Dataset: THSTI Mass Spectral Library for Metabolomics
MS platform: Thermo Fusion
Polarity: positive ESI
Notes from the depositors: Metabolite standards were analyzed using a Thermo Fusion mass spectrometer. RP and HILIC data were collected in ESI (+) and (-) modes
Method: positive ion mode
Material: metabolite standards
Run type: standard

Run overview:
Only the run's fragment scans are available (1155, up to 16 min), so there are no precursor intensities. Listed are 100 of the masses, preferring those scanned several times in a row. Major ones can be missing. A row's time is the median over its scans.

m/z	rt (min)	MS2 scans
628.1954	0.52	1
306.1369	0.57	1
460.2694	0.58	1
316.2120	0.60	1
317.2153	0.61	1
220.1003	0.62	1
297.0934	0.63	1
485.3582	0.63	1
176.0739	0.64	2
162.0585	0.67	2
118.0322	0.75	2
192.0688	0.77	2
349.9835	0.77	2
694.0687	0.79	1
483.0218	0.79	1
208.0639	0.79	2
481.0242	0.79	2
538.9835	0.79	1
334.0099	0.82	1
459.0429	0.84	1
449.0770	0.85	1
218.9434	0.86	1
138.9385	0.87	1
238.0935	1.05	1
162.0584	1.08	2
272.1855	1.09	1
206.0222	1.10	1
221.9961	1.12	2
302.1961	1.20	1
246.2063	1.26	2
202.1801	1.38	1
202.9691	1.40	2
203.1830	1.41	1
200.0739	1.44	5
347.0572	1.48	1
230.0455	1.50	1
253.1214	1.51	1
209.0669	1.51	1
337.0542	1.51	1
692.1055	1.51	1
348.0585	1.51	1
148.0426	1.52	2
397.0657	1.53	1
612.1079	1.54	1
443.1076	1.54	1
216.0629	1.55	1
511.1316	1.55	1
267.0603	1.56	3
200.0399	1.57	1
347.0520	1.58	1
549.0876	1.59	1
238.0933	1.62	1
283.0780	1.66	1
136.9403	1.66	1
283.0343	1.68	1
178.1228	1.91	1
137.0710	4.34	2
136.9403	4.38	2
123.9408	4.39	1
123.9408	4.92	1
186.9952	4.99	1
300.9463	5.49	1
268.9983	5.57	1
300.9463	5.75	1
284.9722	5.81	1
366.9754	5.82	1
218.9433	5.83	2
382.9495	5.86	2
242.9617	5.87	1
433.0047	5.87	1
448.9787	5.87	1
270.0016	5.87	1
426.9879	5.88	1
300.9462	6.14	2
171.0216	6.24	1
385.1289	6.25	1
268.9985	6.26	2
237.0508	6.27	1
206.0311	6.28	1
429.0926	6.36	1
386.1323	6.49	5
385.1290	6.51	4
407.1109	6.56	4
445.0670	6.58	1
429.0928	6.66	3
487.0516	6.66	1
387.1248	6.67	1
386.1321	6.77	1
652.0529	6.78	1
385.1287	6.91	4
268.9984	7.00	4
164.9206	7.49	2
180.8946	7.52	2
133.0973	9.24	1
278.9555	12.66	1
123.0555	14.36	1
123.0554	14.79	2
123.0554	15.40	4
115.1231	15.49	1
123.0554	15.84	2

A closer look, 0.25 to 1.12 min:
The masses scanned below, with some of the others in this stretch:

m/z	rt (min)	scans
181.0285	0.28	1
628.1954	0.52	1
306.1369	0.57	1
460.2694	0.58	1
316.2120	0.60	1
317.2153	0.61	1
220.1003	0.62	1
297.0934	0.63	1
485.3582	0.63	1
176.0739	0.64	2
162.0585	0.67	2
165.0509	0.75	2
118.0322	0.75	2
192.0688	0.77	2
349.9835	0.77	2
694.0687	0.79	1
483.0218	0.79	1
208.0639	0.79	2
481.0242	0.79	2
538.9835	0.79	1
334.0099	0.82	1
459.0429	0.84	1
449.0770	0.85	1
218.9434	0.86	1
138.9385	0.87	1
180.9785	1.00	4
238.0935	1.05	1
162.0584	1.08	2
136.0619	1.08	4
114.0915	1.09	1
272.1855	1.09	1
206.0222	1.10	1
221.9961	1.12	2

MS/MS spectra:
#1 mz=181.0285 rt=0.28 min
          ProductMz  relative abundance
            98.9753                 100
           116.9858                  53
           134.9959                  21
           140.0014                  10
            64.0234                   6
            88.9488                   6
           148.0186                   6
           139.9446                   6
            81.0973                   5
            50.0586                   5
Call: Likely inorganic or metal-containing ion. (p = 0.80)

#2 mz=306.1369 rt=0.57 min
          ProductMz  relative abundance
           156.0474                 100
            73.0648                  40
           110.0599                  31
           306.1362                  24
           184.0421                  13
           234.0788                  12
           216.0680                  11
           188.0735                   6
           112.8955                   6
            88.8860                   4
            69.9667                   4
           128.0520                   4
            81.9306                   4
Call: Tentative formulas, best first: C13H24NO5S+ 0.70. Top candidate: [M+H]+ of C13H23NO5S. Assuming C13H24NO5S+: fragments: 234.0788 C9H16NO4S+, 188.0735 C8H14NO2S+, 156.0474 C7H10NOS+, 128.0520 C6H10NS+, 110.0599 C6H8NO+, 73.0648 C4H9O+. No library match.

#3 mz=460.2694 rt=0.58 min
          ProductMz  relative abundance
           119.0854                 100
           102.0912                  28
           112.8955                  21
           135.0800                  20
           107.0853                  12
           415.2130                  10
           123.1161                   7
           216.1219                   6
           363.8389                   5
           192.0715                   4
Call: Best ion formula, uncertain: C26H38NO6+. A better scan would help confirm this. (p = 0.87).
Peak assignments:
  102.0912 C5H12NO+
  107.0853 C8H11+
  119.0854 C9H11+
  123.1161 C9H15+
  135.0800 C9H11O+
  415.2130 C24H31O6+ loss of C2H7N

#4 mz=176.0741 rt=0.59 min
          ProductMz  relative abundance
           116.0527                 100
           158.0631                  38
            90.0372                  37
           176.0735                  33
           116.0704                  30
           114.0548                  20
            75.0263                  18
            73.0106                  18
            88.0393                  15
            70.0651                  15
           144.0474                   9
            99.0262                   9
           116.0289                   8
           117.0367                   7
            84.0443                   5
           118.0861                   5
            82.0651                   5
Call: Composition C7H14NO2S+; not identified further. (p = 0.97).
Peak assignments:
  70.0651 C4H8N+ loss of C3H6O2S
  73.0106 C3H5S+ loss of C4H9NO2
  75.0263 C3H7S+ loss of C4H7NO2
  82.0651 C5H8N+ loss of C2H6O2S
  84.0443 C4H6NO+ loss of C3H8OS
  88.0393 C3H6NO2+ loss of C4H8S
  90.0372 C3H8NS+ loss of C4H6O2
  99.0262 C5H7S+ loss of C2H7NO2
  114.0548 C5H8NO2+ loss of C2H6S
  116.0527 C5H10NS+ loss of C2H4O2
  116.0704 C5H10NO2+ loss of C2H4S
  117.0367 C5H9OS+ loss of C2H5NO
  118.0861 C5H12NO2+ loss of C2H2S
  144.0474 C6H10NOS+ loss of CH4O
  158.0631 C7H12NOS+ loss of H2O
  176.0735 C7H14NO2S+ precursor

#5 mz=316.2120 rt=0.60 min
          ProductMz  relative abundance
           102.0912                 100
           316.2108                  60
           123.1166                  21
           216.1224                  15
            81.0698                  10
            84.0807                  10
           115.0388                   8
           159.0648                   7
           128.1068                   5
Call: Likely formula C16H29NO5 ([M+H]+, ion C16H30NO5+). (p = 0.89). Class: Fatty Acyls.
Ranked candidates for C16H29NO5 [M+H]+:
  COC(=O)CCC(=O)OCCN1C(C)(C)CC(O)CC1(C)C (11%)
  CC1(C)CC(OC(=O)CCCC(=O)O)CC(C)(C)N1CCO (in silico) (3%)
  COC(=O)CCC(=O)OC1CC(C)(C)N(CCO)C(C)(C)C1 (in silico) (3%)
  none of these (83%)
Peak assignments:
  81.0698 C6H9+
  84.0807 C5H10N+
  102.0912 C5H12NO+
  115.0388 C5H7O3+
  123.1166 C9H15+ loss of C7H15NO5
  128.1068 C7H14NO+ loss of C9H16O4
  159.0648 C7H11O4+ loss of C9H19NO
  216.1224 C10H18NO4+ loss of C6H12O
  316.2108 C16H30NO5+ precursor

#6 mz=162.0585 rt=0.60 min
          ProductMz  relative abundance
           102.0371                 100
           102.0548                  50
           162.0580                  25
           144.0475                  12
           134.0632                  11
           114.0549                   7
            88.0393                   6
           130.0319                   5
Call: Composition C6H12NO2S+; not identified further. (p = 1.00). Class: Carboxylic acids and derivatives.
Peak assignments:
  88.0393 C3H6NO2+ loss of C3H6S
  102.0371 C4H8NS+ loss of C2H4O2
  102.0548 C4H8NO2+ loss of C2H4S
  114.0549 C5H8NO2+ loss of CH4S
  130.0319 C5H8NOS+ loss of CH4O
  134.0632 C5H12NOS+ loss of CO
  144.0475 C6H10NOS+ loss of H2O
  162.0580 C6H12NO2S+ precursor

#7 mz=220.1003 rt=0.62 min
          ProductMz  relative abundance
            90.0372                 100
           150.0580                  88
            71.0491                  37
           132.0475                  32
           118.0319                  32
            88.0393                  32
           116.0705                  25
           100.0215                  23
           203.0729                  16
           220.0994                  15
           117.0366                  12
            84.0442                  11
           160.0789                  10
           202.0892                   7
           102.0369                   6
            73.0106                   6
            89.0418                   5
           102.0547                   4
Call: Likely formula C9H17NO3S ([M+H]+, ion C9H18NO3S+). (p = 0.99). Class: Carboxylic acids and derivatives.
Ranked candidates for C9H17NO3S [M+H]+:
  methyl 2-amino-4-(oxolan-3-ylsulfanyl)butanoate, COC(=O)C(N)CCSC1CCOC1 (7%)
  CCCC(=O)SCCC(N)C(=O)OC (in silico) (5%)
  none of these (88%)
Peak assignments:
  71.0491 C4H7O+ loss of C5H11NO2S
  73.0106 C3H5S+ loss of C6H13NO3
  84.0442 C4H6NO+ loss of C5H12O2S
  88.0393 C3H6NO2+ loss of C6H12OS
  90.0372 C3H8NS+ loss of C6H10O3
  100.0215 C4H6NS+ loss of C5H12O3
  102.0369 C4H8NS+ loss of C5H10O3
  102.0547 C4H8NO2+ loss of C5H10OS
  116.0705 C5H10NO2+ loss of C4H8OS
  117.0366 C5H9OS+ loss of C4H9NO2
  118.0319 C4H8NOS+ loss of C5H10O2
  132.0475 C5H10NOS+ loss of C4H8O2
  150.0580 C5H12NO2S+ loss of C4H6O
  160.0789 C7H14NOS+ loss of C2H4O2
  202.0892 C9H16NO2S+ loss of H2O
  203.0729 C9H15O3S+ loss of NH3
  220.0994 C9H18NO3S+ precursor

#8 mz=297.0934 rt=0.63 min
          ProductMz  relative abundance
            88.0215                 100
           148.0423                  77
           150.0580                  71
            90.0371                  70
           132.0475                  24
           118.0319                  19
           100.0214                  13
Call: Tentative formulas, best first: C10H21N2O4S2+ 0.59. Top candidate: [M+H]+ of C10H20N2O4S2. Assuming C10H21N2O4S2+: peaks explained: 150.0580 C5H12NO2S+, 148.0423 C5H10NO2S+, 132.0475 C5H10NOS+, 118.0319 C4H8NOS+, 100.0214 C4H6NS+, 90.0371 C3H8NS+, 88.0215 C3H6NS+. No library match.

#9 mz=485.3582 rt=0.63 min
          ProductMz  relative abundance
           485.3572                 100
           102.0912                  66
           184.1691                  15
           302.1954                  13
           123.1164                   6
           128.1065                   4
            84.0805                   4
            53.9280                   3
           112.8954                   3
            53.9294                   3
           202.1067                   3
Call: [M+H]+ of C26H48N2O6, probably CC1(C)CC(OC(=O)CCC(=O)OC2CC(C)(C)N(CCO)C(C)(C)C2)CC(C)(C)N1CCO. (p = 0.70).
Ranked candidates for C26H48N2O6 [M+H]+:
  CC1(C)CC(OC(=O)CCC(=O)OC2CC(C)(C)N(CCO)C(C)(C)C2)CC(C)(C)N1CCO (70%)
  CCON1C(C)(C)CC(OC(=O)CCC(=O)OC2CC(C)(C)N(OCC)C(C)(C)C2)CC1(C)C (4%)
  none of these (26%)
Peak assignments:
  84.0805 C5H10N+ tetrahydropyridinium (piperidine type)
  102.0912 C5H12NO+
  123.1164 C9H15+
  128.1065 C7H14NO+
  184.1691 C11H22NO+ (piece *C1CC(C)(C)N(CCO)C(C)(C)C1)
  202.1067 C9H16NO4+
  302.1954 C15H28NO5+ (piece *OC(=O)CCC(=O)OC1CC(C)(C)N(CCO)C(C)(C)C1)
  485.3572 C26H49N2O6+ precursor

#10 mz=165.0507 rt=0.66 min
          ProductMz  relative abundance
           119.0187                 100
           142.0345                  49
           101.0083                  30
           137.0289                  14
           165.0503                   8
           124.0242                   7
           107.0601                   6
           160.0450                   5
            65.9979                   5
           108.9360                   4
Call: Probably not a sample metabolite as such: magnesium adduct ion, MgC6H9N2O2+. (p = 0.76)

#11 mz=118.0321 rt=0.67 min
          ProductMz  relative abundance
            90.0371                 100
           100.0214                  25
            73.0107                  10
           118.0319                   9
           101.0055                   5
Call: Composition C4H8NOS+; not identified further. (p = 1.00). Class: Carboxylic acids and derivatives.
Peak assignments:
  73.0107 C3H5S+ loss of CH3NO
  90.0371 C3H8NS+ loss of CO
  100.0214 C4H6NS+ loss of H2O
  101.0055 C4H5OS+ loss of NH3
  118.0319 C4H8NOS+ precursor

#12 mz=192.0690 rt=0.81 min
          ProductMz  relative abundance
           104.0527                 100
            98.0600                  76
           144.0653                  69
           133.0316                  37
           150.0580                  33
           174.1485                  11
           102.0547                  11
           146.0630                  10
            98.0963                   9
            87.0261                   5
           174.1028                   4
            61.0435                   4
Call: Level 2: N-acetyl-dl-methionine | C7H13NO3S | [M+H]+ | CSCCC(NC(C)=O)C(=O)O Alternative with the same formula: CCCC(=O)NC(CS)C(=O)O. Belongs to Organic acids and derivatives / Carboxylic acids and derivatives.
Peak assignments:
  87.0261 C4H7S+ loss of C3H7NO3
  98.0600 C5H8NO+ loss of C2H6O2S
  102.0547 C4H8NO2+ loss of C3H6OS
  104.0527 C4H10NS+ loss of C3H4O3
  133.0316 C5H9O2S+ loss of C2H5NO
  144.0653 C6H10NO3+ loss of CH4S
  146.0630 C6H12NOS+ loss of CH2O2
  150.0580 C5H12NO2S+ loss of C2H2O

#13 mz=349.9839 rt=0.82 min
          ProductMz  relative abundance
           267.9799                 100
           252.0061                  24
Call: Likely inorganic or metal-containing ion. (p = 0.65)

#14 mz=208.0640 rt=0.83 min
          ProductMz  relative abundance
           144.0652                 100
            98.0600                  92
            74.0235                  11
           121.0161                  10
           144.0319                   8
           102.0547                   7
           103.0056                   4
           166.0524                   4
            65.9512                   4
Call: Tentatively N-Acetylmethionine sulfoxide, CC(=O)NC(CCS(C)=O)C(=O)O (C7H13NO4S, [M+H]+). (p = 0.54). Class: Carboxylic acids and derivatives.
Ranked candidates for C7H13NO4S [M+H]+:
  N-Acetylmethionine sulfoxide, CC(=O)NC(CCS(C)=O)C(=O)O (54%)
  none of these (46%)
Peak assignments:
  74.0235 C2H4NO2+ loss of C5H10O2S
  98.0600 C5H8NO+ loss of C2H6O3S
  102.0547 C4H8NO2+ loss of C3H6O2S
  144.0652 C6H10NO3+ loss of CH4OS
  166.0524 C5H12NO3S+ loss of C2H2O

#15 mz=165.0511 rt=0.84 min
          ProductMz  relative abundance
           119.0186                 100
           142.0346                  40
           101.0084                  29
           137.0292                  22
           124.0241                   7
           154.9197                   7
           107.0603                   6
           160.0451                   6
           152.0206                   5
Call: Probably not a sample metabolite as such: magnesium adduct ion, MgC6H9N2O2+. (p = 0.76)

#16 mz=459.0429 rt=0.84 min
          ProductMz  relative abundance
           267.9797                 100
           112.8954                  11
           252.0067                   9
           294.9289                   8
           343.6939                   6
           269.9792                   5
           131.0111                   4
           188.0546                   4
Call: Likely inorganic or metal-containing ion. (p = 0.65)

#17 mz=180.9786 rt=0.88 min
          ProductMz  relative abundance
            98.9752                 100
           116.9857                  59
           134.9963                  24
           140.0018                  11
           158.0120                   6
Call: Likely inorganic or metal-containing ion. (p = 0.80)

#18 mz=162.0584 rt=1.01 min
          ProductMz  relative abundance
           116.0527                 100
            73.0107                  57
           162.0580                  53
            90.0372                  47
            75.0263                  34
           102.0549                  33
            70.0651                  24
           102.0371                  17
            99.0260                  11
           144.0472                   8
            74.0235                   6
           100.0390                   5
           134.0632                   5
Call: Composition C6H12NO2S+; not identified further. (p = 0.99).
Ranked candidates for C6H11NO2S [M+H]+:
  2-methyl-1,3-thiazinane-4-carboxylic acid, CC1NC(C(=O)O)CCS1 (7%)
  2-(ethenylamino)-4-sulfanylbutanoic acid, C=CNC(CCS)C(=O)O (6%)
  O=C1SCCC1NCCO (in silico) (5%)
  none of these (82%)
Peak assignments:
  70.0651 C4H8N+ loss of C2H4O2S
  73.0107 C3H5S+ loss of C3H7NO2
  74.0235 C2H4NO2+ loss of C4H8S
  75.0263 C3H7S+ loss of C3H5NO2
  90.0372 C3H8NS+ loss of C3H4O2
  99.0260 C5H7S+ loss of CH5NO2
  100.0390 C4H6NO2+ loss of C2H6S
  102.0371 C4H8NS+ loss of C2H4O2
  102.0549 C4H8NO2+ loss of C2H4S
  116.0527 C5H10NS+ loss of CH2O2
  134.0632 C5H12NOS+ loss of CO
  144.0472 C6H10NOS+ loss of H2O
  162.0580 C6H12NO2S+ precursor

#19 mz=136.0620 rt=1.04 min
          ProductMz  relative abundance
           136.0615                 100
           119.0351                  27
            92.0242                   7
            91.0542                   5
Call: Composition C5H6N5+; not identified further. (p = 1.00).
Peak assignments:
  92.0242 C4H2N3+ loss of CH4N2
  119.0351 C5H3N4+ loss of NH3
  136.0615 C5H6N5+ precursor

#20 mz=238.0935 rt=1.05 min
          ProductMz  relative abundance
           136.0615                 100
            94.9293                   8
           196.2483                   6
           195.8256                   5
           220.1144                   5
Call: Likely formula C9H11N5O3 ([M+H]+, ion C9H12N5O3+). (p = 0.91).
Ranked candidates for C9H11N5O3 [M+H]+:
  9-erythrofuranosyladenine, Nc1ncnc2c1ncn2C1OCC(O)C1O (7%)
  Nc1ncc2ncn(CC(CO)C(=O)O)c2n1 (in silico) (4%)
  [(2R,4R)-4-(6-aminopurin-9-yl)-1,3-dioxolan-2-yl]methanol, Nc1ncnc2c1ncn2C1COC(CO)O1 (3%)
  none of these (86%)
Peak assignments:
  136.0615 C5H6N5+ loss of C4H6O3

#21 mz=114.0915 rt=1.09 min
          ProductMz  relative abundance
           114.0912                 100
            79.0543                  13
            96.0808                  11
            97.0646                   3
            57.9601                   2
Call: Likely formula C6H11NO ([M+H]+, ion C6H12NO+). (p = 0.94).
Ranked candidates for C6H11NO [M+H]+:
  Caprolactam, OC1=NCCCCC1 (49%)
  Cyclohexanone oxime, ON=C1CCCCC1 (15%)
  6-aminocyclohex-2-en-1-ol, NC1CCC=CC1O (4%)
  none of these (32%)
Peak assignments:
  79.0543 C6H7+ loss of H2O + NH3
  96.0808 C6H10N+ loss of H2O
  97.0646 C6H9O+ loss of NH3
  114.0912 C6H12NO+ precursor

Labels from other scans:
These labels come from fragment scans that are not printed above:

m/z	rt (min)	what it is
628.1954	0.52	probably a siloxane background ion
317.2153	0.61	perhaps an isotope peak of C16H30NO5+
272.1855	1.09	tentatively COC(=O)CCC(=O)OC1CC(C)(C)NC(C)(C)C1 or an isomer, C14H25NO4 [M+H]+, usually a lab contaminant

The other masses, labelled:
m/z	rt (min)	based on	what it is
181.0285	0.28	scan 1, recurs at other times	probably an inorganic or metal-containing ion (perhaps background, or a peak's tail)
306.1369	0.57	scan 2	unlabelled
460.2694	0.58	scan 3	tentatively C26H38NO6+
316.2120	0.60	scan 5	probably C16H29NO5 [M+H]+
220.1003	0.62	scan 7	probably C9H17NO3S [M+H]+
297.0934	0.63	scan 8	unlabelled
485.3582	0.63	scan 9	likely CC1(C)CC(OC(=O)CCC(=O)OC2CC(C)(C)N(CCO)C(C)(C)C2)CC(C)(C)N1CCO, C26H48N2O6 [M+H]+, usually a lab contaminant
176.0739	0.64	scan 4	C7H14NO2S+
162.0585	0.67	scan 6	C6H12NO2S+
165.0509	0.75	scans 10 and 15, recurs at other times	probably a magnesium adduct ion (perhaps background, or a peak's tail)
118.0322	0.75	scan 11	C4H8NOS+
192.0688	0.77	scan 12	putatively N-acetyl-dl-methionine or an isomer, C7H13NO3S [M+H]+
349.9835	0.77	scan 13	probably an inorganic or metal-containing ion
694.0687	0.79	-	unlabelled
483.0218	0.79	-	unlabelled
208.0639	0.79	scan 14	tentatively N-Acetylmethionine sulfoxide, C7H13NO4S [M+H]+
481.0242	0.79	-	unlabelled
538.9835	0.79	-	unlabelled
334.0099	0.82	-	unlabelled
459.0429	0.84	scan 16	probably an inorganic or metal-containing ion
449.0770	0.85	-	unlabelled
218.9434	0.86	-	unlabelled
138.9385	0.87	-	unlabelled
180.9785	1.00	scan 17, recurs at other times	probably an inorganic or metal-containing ion (perhaps background, or a peak's tail)
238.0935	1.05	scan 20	probably C9H11N5O3 [M+H]+
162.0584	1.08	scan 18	C6H12NO2S+
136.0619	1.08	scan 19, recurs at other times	C5H6N5+ (perhaps background, or a peak's tail)
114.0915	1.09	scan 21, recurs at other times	probably C6H11NO [M+H]+ (perhaps background, or a peak's tail)
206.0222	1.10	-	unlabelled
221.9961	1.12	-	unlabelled